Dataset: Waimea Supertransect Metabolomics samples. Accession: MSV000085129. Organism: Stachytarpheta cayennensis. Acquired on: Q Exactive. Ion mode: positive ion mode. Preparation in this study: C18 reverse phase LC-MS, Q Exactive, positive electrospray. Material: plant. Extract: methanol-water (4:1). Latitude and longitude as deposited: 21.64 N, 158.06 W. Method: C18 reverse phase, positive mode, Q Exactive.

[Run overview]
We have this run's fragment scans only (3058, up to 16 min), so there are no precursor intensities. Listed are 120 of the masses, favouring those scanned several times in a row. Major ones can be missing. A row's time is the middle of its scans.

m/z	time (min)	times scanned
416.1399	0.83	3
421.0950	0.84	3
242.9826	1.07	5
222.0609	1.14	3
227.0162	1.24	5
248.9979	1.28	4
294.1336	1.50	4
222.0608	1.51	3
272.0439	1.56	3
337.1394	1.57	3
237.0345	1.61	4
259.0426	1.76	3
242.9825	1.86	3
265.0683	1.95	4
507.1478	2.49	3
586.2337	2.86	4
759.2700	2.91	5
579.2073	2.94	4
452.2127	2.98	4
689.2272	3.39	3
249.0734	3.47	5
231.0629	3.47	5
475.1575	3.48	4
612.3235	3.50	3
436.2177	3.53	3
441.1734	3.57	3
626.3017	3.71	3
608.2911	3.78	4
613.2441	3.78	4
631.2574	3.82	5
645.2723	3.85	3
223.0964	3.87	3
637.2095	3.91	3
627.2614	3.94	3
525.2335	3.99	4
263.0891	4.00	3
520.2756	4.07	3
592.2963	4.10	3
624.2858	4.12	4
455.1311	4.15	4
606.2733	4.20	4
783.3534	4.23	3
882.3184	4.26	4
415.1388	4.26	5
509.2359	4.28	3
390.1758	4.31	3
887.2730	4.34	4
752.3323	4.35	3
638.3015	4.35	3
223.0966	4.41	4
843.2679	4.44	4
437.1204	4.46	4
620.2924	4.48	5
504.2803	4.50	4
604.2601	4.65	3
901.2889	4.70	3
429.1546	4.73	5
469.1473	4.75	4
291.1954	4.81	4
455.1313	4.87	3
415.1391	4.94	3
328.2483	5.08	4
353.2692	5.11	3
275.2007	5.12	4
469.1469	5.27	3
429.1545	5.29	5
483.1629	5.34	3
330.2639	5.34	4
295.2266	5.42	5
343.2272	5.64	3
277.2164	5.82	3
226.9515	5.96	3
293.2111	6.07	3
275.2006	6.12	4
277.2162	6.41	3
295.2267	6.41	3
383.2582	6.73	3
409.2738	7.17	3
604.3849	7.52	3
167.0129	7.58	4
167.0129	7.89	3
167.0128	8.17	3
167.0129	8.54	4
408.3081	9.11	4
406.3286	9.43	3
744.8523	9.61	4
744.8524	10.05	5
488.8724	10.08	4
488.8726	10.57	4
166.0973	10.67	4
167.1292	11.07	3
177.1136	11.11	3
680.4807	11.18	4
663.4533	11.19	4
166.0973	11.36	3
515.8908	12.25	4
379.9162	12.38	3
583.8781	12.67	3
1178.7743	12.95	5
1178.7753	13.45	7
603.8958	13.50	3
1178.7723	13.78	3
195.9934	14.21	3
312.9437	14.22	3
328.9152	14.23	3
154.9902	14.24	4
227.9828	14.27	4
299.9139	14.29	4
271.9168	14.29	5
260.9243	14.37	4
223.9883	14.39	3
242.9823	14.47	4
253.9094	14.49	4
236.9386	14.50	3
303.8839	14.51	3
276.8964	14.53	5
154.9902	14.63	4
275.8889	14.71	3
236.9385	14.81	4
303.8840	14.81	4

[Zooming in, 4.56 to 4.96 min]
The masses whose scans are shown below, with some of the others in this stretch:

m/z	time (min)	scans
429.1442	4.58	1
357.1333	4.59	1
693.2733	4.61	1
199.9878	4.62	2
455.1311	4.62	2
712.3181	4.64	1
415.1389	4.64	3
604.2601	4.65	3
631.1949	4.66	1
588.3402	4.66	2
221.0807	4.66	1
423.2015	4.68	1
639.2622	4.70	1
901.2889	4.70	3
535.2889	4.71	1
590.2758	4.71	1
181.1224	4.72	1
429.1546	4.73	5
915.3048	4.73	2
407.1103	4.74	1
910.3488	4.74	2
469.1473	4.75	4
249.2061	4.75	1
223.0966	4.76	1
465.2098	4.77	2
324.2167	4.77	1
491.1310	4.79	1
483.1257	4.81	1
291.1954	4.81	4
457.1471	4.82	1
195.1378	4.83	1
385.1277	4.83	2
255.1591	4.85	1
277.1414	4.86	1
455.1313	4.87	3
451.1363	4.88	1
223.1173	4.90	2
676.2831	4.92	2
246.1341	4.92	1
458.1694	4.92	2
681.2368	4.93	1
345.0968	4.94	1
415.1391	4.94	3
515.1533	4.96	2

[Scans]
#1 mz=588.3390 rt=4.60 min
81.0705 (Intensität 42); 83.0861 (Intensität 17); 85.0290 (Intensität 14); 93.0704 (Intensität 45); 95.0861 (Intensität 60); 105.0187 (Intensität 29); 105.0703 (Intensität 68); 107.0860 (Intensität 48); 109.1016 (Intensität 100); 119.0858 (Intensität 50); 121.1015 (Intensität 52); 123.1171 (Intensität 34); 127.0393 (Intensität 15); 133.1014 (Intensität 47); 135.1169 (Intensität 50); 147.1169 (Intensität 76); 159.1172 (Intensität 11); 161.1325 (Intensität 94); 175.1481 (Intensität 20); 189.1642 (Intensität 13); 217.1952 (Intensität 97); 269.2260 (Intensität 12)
C29H46O11, [M+NH4]+: C=C1C(OC2OC(CO)C(O)C(O)C2O)CC2C(C)(C)C(O)CCC2(C)C1CCC(C)=CCOC(=O)CC(=O)O or an isomer (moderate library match).
Assigned peaks: m/z 81.0705 C6H9+; m/z 83.0861 C6H11+; m/z 85.0290 C4H5O2+; m/z 93.0704 C7H9+; m/z 95.0861 C7H11+; m/z 105.0703 C8H9+; m/z 107.0860 C8H11+; m/z 109.1016 C8H13+; m/z 119.0858 C9H11+; m/z 121.1015 C9H13+; m/z 123.1171 C9H15+; m/z 133.1014 C10H13+; m/z 135.1169 C10H15+; m/z 147.1169 C11H15+; m/z 159.1172 C12H15+; m/z 161.1325 C12H17+; m/z 175.1481 C13H19+; m/z 189.1642 C14H21+

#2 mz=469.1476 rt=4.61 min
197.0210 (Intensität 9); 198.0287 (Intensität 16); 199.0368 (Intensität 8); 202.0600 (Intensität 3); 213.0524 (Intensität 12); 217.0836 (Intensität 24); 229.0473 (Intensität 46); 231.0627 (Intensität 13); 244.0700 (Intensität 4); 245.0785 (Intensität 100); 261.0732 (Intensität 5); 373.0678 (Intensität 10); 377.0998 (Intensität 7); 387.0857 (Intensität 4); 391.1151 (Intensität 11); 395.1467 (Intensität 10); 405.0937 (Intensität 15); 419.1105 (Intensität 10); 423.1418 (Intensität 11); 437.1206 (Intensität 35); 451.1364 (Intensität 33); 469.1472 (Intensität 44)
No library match. Ranked ion formulas (unconfirmed): C23H26NaO9+, score 0.44.

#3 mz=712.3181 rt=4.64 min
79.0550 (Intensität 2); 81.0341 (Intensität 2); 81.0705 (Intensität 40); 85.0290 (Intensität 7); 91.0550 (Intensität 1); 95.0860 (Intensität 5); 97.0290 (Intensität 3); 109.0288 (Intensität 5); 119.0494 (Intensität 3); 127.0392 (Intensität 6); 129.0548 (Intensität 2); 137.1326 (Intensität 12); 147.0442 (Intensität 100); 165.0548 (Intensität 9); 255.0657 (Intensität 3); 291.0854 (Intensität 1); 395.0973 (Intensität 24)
Likely formula C34H46O15 ([M+NH4]+, ion C34H50NO15+).
Assigned peaks: m/z 81.0705 C6H9+; m/z 85.0290 C4H5O2+; m/z 95.0860 C7H11+; m/z 109.0288 C6H5O2+; m/z 127.0392 C6H7O3+; m/z 137.1326 C10H17+; m/z 147.0442 C9H7O2+; m/z 165.0548 C9H9O3+; m/z 395.0973 C18H19O10+

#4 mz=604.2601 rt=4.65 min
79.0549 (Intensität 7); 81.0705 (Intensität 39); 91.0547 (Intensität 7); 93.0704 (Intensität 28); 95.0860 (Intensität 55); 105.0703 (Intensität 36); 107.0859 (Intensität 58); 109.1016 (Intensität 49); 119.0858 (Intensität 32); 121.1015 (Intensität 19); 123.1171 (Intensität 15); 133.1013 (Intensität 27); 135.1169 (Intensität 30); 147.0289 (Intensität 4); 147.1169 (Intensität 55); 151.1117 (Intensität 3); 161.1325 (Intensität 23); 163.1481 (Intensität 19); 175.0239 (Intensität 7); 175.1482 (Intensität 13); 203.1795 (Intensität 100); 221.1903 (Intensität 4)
Likely formula C27H38O14 ([M+NH4]+, ion C27H42NO14+).
Assigned peaks: m/z 79.0549 C6H7+; m/z 81.0705 C6H9+; m/z 91.0547 C7H7+; m/z 93.0704 C7H9+; m/z 95.0860 C7H11+; m/z 105.0703 C8H9+; m/z 107.0859 C8H11+; m/z 109.1016 C8H13+; m/z 119.0858 C9H11+; m/z 121.1015 C9H13+; m/z 123.1171 C9H15+; m/z 133.1013 C10H13+; m/z 135.1169 C10H15+; m/z 147.1169 C11H15+; m/z 161.1325 C12H17+; m/z 163.1481 C12H19+; m/z 175.0239 C6H7O6+; m/z 175.1482 C13H19+; m/z 203.1795 C15H23+; m/z 221.1903 C15H25O+

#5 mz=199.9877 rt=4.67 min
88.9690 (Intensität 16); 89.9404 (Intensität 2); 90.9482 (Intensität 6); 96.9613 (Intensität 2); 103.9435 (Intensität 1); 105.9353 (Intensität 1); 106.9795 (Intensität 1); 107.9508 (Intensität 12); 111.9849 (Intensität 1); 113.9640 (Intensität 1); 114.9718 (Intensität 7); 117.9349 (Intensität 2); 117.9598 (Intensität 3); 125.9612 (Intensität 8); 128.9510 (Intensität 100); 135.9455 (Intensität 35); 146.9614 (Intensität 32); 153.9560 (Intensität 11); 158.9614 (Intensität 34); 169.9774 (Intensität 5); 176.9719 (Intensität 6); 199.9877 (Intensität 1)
Likely inorganic or metal-containing ion.

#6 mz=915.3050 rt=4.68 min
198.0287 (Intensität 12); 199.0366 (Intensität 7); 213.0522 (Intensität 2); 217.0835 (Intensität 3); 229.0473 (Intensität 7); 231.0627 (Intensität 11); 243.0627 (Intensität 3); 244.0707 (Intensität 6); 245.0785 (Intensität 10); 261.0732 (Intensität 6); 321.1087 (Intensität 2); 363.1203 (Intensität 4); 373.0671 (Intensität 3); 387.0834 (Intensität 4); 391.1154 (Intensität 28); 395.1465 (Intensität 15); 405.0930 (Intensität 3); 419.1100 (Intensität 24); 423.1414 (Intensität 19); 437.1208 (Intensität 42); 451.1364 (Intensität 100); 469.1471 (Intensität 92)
The ion is C46H52NaO18+.
Assigned peaks: m/z 198.0287 C10H7NaO3+•; m/z 199.0366 C10H8NaO3+; m/z 229.0473 C11H10NaO4+; m/z 231.0627 C11H12NaO4+; m/z 245.0785 C12H14NaO4+; m/z 261.0732 C12H14NaO5+; m/z 391.1154 C21H20NaO6+; m/z 395.1465 C21H24NaO6+; m/z 419.1100 C22H20NaO7+; m/z 423.1414 C22H24NaO7+; m/z 437.1208 C22H22NaO8+; m/z 451.1364 C23H24NaO8+; m/z 469.1471 C23H26NaO9+

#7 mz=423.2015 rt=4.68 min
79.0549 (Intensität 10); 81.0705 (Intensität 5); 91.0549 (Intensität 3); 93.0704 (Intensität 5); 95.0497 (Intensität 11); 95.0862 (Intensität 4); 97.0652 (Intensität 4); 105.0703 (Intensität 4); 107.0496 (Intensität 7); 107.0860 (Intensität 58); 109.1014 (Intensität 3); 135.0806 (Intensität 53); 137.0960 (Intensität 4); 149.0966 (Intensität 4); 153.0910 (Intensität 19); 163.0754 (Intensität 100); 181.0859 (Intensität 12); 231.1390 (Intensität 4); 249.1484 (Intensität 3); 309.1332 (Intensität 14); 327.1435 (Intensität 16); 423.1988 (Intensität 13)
The ion is C22H31O8+.
Assigned peaks: m/z 79.0549 C6H7+; m/z 81.0705 C6H9+; m/z 93.0704 C7H9+; m/z 95.0497 C6H7O+; m/z 105.0703 C8H9+; m/z 107.0496 C7H7O+; m/z 107.0860 C8H11+; m/z 135.0806 C9H11O+; m/z 153.0910 C9H13O2+; m/z 163.0754 C10H11O2+; m/z 181.0859 C10H13O3+; m/z 309.1332 C16H21O6+; m/z 423.1988 C22H31O8+ (precursor)

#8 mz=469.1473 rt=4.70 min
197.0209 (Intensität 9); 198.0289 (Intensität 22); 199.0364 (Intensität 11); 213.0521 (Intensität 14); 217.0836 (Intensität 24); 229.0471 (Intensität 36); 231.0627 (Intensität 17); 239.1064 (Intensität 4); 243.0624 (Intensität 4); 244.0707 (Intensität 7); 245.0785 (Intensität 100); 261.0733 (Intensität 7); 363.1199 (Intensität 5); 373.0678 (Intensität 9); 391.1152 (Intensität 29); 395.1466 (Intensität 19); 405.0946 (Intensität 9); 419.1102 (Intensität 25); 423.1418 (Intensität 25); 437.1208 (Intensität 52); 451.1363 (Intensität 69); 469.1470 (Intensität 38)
Tentative composition C23H26NaO9+. Another ion of the same compound would help confirm this.
Assigned peaks: m/z 197.0209 C10H6NaO3+; m/z 198.0289 C10H7NaO3+•; m/z 199.0364 C10H8NaO3+; m/z 213.0521 C11H10NaO3+; m/z 217.0836 C11H14NaO3+; m/z 229.0471 C11H10NaO4+; m/z 231.0627 C11H12NaO4+; m/z 245.0785 C12H14NaO4+; m/z 261.0733 C12H14NaO5+; m/z 391.1152 C21H20NaO6+ (loss of C2H6O3); m/z 395.1466 C21H24NaO6+ (loss of C2H2O3); m/z 423.1418 C22H24NaO7+ (loss of CH2O2); m/z 437.1208 C22H22NaO8+ (loss of CH4O); m/z 451.1363 C23H24NaO8+ (loss of H2O); m/z 469.1470 C23H26NaO9+ (precursor)

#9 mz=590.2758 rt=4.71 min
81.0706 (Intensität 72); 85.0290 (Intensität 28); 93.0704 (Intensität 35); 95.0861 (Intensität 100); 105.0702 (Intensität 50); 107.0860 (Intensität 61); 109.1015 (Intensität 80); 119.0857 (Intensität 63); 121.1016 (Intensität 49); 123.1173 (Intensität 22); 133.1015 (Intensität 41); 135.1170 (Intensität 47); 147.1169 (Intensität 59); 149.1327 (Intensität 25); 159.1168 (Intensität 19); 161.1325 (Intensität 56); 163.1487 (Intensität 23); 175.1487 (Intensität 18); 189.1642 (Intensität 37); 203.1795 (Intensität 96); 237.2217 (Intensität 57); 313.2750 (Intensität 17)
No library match. Ranked ion formulas (unconfirmed): C34H40NO8+, score 0.30. Fragments with one fitting formula: 163.1487 C12H19+, 161.1325 C12H17+, 159.1168 C12H15+, 149.1327 C11H17+, 147.1169 C11H15+, 135.1170 C10H15+, 133.1015 C10H13+, 123.1173 C9H15+, 121.1016 C9H13+, 119.0857 C9H11+, 109.1015 C8H13+, 107.0860 C8H11+, 105.0702 C8H9+, 95.0861 C7H11+, 93.0704 C7H9+, 85.0290 C4H5O2+, 81.0706 C6H9+.

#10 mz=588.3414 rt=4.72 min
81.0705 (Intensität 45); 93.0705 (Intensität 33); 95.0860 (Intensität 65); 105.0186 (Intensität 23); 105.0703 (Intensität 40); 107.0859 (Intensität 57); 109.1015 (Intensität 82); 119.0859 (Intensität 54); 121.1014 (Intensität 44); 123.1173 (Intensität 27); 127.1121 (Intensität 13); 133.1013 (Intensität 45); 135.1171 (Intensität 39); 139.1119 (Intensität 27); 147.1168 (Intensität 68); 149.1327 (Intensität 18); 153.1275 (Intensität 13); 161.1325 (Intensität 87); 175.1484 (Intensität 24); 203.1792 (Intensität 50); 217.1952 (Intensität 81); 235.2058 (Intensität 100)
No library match. Formula: undetermined. Fragments with one fitting formula: 161.1325 C12H17+, 153.1275 C10H17O+, 149.1327 C11H17+, 147.1168 C11H15+, 139.1119 C9H15O+, 135.1171 C10H15+, 133.1013 C10H13+, 127.1121 C8H15O+, 123.1173 C9H15+, 121.1014 C9H13+, 119.0859 C9H11+, 109.1015 C8H13+, 107.0859 C8H11+, 105.0703 C8H9+, 105.0186 C3H5O4+, 95.0860 C7H11+, 93.0705 C7H9+, 81.0705 C6H9+.

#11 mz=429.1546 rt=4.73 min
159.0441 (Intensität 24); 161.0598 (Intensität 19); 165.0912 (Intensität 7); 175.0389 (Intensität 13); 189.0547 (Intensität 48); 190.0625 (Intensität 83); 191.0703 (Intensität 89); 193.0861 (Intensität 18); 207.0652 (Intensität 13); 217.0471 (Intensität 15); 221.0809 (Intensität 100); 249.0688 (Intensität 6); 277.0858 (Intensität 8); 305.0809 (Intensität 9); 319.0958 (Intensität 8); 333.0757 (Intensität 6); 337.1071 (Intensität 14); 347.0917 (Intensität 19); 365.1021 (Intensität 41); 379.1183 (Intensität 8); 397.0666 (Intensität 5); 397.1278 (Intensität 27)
Likely formula C23H24O8 ([M+H]+, ion C23H25O8+).
Assigned peaks: m/z 159.0441 C10H7O2+; m/z 161.0598 C10H9O2+; m/z 165.0912 C10H13O2+; m/z 175.0389 C10H7O3+; m/z 189.0547 C11H9O3+; m/z 190.0625 C11H10O3+•; m/z 191.0703 C11H11O3+; m/z 193.0861 C11H13O3+; m/z 207.0652 C11H11O4+; m/z 221.0809 C12H13O4+; m/z 277.0858 C18H13O3+; m/z 333.0757 C20H13O5+; m/z 337.1071 C20H17O5+ (loss of C3H8O3); m/z 347.0917 C21H15O5+; m/z 365.1021 C21H17O6+; m/z 379.1183 C22H19O6+
Ranked candidates for C23H24O8 [M+H]+: COC(=O)C=Cc1ccc(OCOc2ccc(C=CC(=O)OC)cc2OC)c(OC)c1 0.18; COC(=O)C=Cc1cc(OC)c2c(c1)C(C(=O)OC)C(c1ccc(OC)c(OC)c1)O2 0.07; not listed 0.75

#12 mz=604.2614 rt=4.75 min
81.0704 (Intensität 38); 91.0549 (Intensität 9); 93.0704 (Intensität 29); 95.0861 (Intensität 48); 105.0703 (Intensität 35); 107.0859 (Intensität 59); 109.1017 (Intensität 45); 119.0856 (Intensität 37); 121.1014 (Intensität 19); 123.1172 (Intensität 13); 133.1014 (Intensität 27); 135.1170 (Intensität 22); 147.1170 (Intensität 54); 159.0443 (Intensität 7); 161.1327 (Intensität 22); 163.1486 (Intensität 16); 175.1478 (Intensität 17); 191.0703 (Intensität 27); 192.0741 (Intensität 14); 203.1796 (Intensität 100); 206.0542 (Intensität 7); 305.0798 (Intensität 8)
Likely formula C27H38O14 ([M+NH4]+, ion C27H42NO14+).
Assigned peaks: m/z 81.0704 C6H9+; m/z 91.0549 C7H7+; m/z 93.0704 C7H9+; m/z 95.0861 C7H11+; m/z 105.0703 C8H9+; m/z 107.0859 C8H11+; m/z 109.1017 C8H13+; m/z 119.0856 C9H11+; m/z 121.1014 C9H13+; m/z 123.1172 C9H15+; m/z 133.1014 C10H13+; m/z 135.1170 C10H15+; m/z 147.1170 C11H15+; m/z 159.0443 C10H7O2+; m/z 161.1327 C12H17+; m/z 163.1486 C12H19+; m/z 175.1478 C13H19+; m/z 191.0703 C11H11O3+; m/z 203.1796 C15H23+

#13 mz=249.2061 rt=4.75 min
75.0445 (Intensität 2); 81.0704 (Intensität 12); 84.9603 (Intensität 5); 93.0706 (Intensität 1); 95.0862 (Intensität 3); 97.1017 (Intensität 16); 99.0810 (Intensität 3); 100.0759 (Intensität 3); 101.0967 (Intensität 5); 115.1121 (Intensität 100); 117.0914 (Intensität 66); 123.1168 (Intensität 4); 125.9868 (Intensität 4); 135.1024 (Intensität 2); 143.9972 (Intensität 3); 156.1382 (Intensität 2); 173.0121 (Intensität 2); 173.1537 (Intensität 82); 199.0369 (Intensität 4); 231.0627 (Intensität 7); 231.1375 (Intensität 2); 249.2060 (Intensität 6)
Likely formula C13H28O4 ([M+H]+, ion C13H29O4+).
Assigned peaks: m/z 81.0704 C6H9+; m/z 97.1017 C7H13+; m/z 101.0967 C6H13O+; m/z 115.1121 C7H15O+; m/z 117.0914 C6H13O2+; m/z 173.1537 C10H21O2+ (loss of C3H8O2); m/z 249.2060 C13H29O4+ (precursor)

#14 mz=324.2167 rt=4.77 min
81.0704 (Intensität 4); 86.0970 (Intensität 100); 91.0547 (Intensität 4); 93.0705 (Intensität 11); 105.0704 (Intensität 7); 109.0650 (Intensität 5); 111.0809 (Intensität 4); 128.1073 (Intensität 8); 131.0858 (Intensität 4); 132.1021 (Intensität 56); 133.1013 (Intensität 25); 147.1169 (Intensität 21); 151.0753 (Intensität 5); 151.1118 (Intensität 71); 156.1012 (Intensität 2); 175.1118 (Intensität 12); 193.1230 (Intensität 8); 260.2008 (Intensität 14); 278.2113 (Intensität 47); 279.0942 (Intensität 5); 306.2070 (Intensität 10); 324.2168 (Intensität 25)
Level 2: JA-L-Ile | C18H29NO4 | [M+H]+ | C1(CC(=O)NC(C(=O)O)C(C)CC)CCC(=O)C1CC=CCC Regioisomers cannot be ruled out by MS2.
Assigned peaks: m/z 81.0704 C6H9+; m/z 86.0970 C5H12N+; m/z 91.0547 C7H7+; m/z 93.0705 C7H9+; m/z 105.0704 C8H9+; m/z 109.0650 C7H9O+; m/z 128.1073 C7H14NO+; m/z 131.0858 C10H11+; m/z 132.1021 C6H14NO2+; m/z 133.1013 C10H13+; m/z 147.1169 C11H15+; m/z 151.0753 C9H11O2+; m/z 151.1118 C10H15O+; m/z 175.1118 C12H15O+; m/z 193.1230 C12H17O2+; m/z 260.2008 C17H26NO+ (loss of CH2O2 + H2O); m/z 278.2113 C17H28NO2+ (loss of CH2O2); m/z 306.2070 C18H28NO3+ (loss of H2O); m/z 324.2168 C18H30NO4+ (precursor)

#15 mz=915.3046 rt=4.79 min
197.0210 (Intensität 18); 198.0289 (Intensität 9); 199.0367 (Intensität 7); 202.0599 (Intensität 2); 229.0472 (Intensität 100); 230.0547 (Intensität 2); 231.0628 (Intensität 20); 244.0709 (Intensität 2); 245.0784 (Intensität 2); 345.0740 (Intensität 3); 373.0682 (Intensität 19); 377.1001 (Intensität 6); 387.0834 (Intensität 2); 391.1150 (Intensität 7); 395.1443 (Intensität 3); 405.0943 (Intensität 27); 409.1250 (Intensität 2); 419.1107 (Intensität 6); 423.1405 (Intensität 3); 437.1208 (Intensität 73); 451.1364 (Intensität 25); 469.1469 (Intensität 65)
Tentative composition C46H52NaO18+.
Assigned peaks: m/z 197.0210 C10H6NaO3+; m/z 199.0367 C10H8NaO3+; m/z 229.0472 C11H10NaO4+; m/z 231.0628 C11H12NaO4+; m/z 373.0682 C20H14NaO6+; m/z 377.1001 C20H18NaO6+; m/z 391.1150 C21H20NaO6+; m/z 405.0943 C21H18NaO7+; m/z 419.1107 C22H20NaO7+; m/z 437.1208 C22H22NaO8+; m/z 451.1364 C23H24NaO8+; m/z 469.1469 C23H26NaO9+

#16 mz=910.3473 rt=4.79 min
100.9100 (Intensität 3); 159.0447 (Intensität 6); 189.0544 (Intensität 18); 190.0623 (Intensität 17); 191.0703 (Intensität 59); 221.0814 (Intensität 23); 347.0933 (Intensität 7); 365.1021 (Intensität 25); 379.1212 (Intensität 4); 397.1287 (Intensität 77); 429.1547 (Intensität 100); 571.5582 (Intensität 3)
Tentative composition C46H56NO18+. Another ion of the same compound would help confirm this.
Assigned peaks: m/z 159.0447 C10H7O2+; m/z 189.0544 C11H9O3+; m/z 190.0623 C11H10O3+•; m/z 191.0703 C11H11O3+; m/z 221.0814 C12H13O4+; m/z 347.0933 C21H15O5+; m/z 365.1021 C21H17O6+; m/z 397.1287 C22H21O7+; m/z 429.1547 C23H25O8+

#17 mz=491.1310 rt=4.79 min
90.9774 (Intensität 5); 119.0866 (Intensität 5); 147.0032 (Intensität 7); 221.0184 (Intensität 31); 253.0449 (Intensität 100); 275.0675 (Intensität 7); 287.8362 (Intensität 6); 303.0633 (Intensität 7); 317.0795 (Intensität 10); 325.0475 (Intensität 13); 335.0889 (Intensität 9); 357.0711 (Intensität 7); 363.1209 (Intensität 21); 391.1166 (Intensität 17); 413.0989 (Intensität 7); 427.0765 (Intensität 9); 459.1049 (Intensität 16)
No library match. Formula: undetermined. Mass differences fit CH4O to 459.1049.

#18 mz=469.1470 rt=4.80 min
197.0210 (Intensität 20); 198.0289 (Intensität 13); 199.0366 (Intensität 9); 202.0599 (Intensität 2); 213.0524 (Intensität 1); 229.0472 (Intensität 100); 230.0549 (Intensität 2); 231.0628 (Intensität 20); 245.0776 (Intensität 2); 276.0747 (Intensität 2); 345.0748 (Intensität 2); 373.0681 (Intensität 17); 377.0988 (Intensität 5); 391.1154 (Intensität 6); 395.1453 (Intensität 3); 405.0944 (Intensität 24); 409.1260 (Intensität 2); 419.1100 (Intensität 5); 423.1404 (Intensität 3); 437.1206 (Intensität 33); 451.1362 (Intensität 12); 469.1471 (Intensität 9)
Tentative composition C23H26NaO9+. May be an in-source fragment.
Assigned peaks: m/z 197.0210 C10H6NaO3+; m/z 198.0289 C10H7NaO3+•; m/z 199.0366 C10H8NaO3+; m/z 229.0472 C11H10NaO4+; m/z 231.0628 C11H12NaO4+; m/z 391.1154 C21H20NaO6+ (loss of C2H6O3); m/z 437.1206 C22H22NaO8+ (loss of CH4O); m/z 451.1362 C23H24NaO8+ (loss of H2O); m/z 469.1471 C23H26NaO9+ (precursor)

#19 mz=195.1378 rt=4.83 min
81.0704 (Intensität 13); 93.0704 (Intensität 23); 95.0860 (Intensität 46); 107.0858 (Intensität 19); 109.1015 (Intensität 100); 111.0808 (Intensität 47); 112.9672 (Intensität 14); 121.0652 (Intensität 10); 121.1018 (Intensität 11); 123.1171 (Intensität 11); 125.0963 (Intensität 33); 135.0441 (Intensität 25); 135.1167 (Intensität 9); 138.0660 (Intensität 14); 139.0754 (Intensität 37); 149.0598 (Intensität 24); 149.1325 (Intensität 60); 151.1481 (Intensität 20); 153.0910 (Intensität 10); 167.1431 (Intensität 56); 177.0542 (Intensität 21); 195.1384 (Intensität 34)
The ion is C12H19O2+.
Assigned peaks: m/z 81.0704 C6H9+; m/z 93.0704 C7H9+; m/z 95.0860 C7H11+; m/z 107.0858 C8H11+ (loss of C4H8O2); m/z 109.1015 C8H13+ (loss of C4H6O2); m/z 111.0808 C7H11O+ (loss of C5H8O); m/z 121.0652 C8H9O+ (loss of C4H10O); m/z 121.1018 C9H13+ (loss of C3H6O2); m/z 123.1171 C9H15+ (loss of C3H4O2); m/z 125.0963 C8H13O+ (loss of C4H6O); m/z 135.1167 C10H15+ (loss of C2H4O2); m/z 139.0754 C8H11O2+ (loss of C4H8); m/z 149.1325 C11H17+ (loss of CH2O2); m/z 151.1481 C11H19+ (loss of CO2); m/z 153.0910 C9H13O2+ (loss of C3H6); m/z 167.1431 C11H19O+ (loss of CO); m/z 195.1384 C12H19O2+ (precursor)

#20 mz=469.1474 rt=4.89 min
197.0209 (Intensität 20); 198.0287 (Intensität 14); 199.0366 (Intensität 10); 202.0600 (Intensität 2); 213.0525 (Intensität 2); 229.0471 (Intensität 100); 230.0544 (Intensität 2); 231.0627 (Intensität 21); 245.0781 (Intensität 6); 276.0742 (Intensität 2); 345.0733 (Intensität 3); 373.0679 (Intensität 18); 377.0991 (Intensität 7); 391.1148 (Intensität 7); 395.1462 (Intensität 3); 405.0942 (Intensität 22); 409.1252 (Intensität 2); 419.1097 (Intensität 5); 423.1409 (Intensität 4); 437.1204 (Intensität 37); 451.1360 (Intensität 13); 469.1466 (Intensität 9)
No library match. Formula: undetermined.

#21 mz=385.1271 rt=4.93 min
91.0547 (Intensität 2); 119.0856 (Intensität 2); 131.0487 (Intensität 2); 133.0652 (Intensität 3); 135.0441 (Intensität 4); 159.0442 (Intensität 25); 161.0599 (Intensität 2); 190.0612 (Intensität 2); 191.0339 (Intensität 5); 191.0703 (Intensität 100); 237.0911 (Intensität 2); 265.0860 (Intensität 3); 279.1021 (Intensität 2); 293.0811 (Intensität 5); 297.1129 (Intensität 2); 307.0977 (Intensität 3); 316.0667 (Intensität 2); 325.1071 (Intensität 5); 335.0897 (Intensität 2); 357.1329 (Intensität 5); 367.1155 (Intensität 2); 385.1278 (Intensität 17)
Tentative composition C21H21O7+. This scan alone may not settle the call.
Assigned peaks: m/z 159.0442 C10H7O2+; m/z 191.0339 C10H7O4+; m/z 191.0703 C11H11O3+; m/z 293.0811 C18H13O4+ (loss of C3H8O3); m/z 325.1071 C19H17O5+ (loss of C2H4O2); m/z 357.1329 C20H21O6+ (loss of CO); m/z 385.1278 C21H21O7+ (precursor)

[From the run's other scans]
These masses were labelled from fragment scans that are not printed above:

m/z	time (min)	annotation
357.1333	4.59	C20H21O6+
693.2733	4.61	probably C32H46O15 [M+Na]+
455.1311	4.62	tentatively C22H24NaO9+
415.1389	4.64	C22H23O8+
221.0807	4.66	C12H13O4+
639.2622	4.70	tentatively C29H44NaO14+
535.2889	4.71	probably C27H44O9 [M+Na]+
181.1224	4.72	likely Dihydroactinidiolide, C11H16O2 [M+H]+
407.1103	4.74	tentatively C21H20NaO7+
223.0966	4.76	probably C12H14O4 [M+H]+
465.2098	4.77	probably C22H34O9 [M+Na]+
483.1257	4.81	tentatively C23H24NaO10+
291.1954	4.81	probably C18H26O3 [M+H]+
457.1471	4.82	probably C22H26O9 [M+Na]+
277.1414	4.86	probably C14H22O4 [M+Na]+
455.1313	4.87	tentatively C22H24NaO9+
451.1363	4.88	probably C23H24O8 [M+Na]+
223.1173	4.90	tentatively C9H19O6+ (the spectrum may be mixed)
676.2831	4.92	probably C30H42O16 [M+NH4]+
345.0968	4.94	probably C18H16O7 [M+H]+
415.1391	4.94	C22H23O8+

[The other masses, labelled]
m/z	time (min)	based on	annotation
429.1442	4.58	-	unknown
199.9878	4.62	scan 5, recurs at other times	probably an inorganic or metal-containing ion (perhaps background, or a peak's tail)
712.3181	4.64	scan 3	probably C34H46O15 [M+NH4]+
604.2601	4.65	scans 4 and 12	probably C27H38O14 [M+NH4]+
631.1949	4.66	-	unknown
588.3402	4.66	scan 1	tentatively C=C1C(OC2OC(CO)C(O)C(O)C2O)CC2C(C)(C)C(O)CCC2(C)C1CCC(C)=CCOC(=O)CC(=O)O or an isomer, C29H46O11 [M+NH4]+
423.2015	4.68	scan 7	C22H31O8+
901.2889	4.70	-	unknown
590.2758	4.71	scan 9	unknown
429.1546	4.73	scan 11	probably C23H24O8 [M+H]+
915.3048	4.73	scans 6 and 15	C46H52NaO18+
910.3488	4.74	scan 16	tentatively C46H56NO18+
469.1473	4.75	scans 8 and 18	tentatively C23H26NaO9+
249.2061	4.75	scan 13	probably C13H28O4 [M+H]+
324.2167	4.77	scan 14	putatively JA-L-Ile or an isomer, C18H29NO4 [M+H]+
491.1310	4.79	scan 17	unknown
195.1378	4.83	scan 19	C12H19O2+
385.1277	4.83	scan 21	tentatively C21H21O7+
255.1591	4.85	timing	probably [M+H]+ of the molecule that gives 277.1414 (C14H22O4)
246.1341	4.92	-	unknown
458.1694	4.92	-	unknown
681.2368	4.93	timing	probably [M+Na]+ of the molecule that gives 676.2831 (C30H42O16)
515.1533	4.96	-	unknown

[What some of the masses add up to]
- At 4.86 min, 2 masses probably come from one molecule, C14H22O4: 277.1414 [M+Na]+ and 255.1591 [M+H]+.
- At 4.92 min, 2 masses probably come from one molecule, C30H42O16: 676.2831 [M+NH4]+ and 681.2368 [M+Na]+.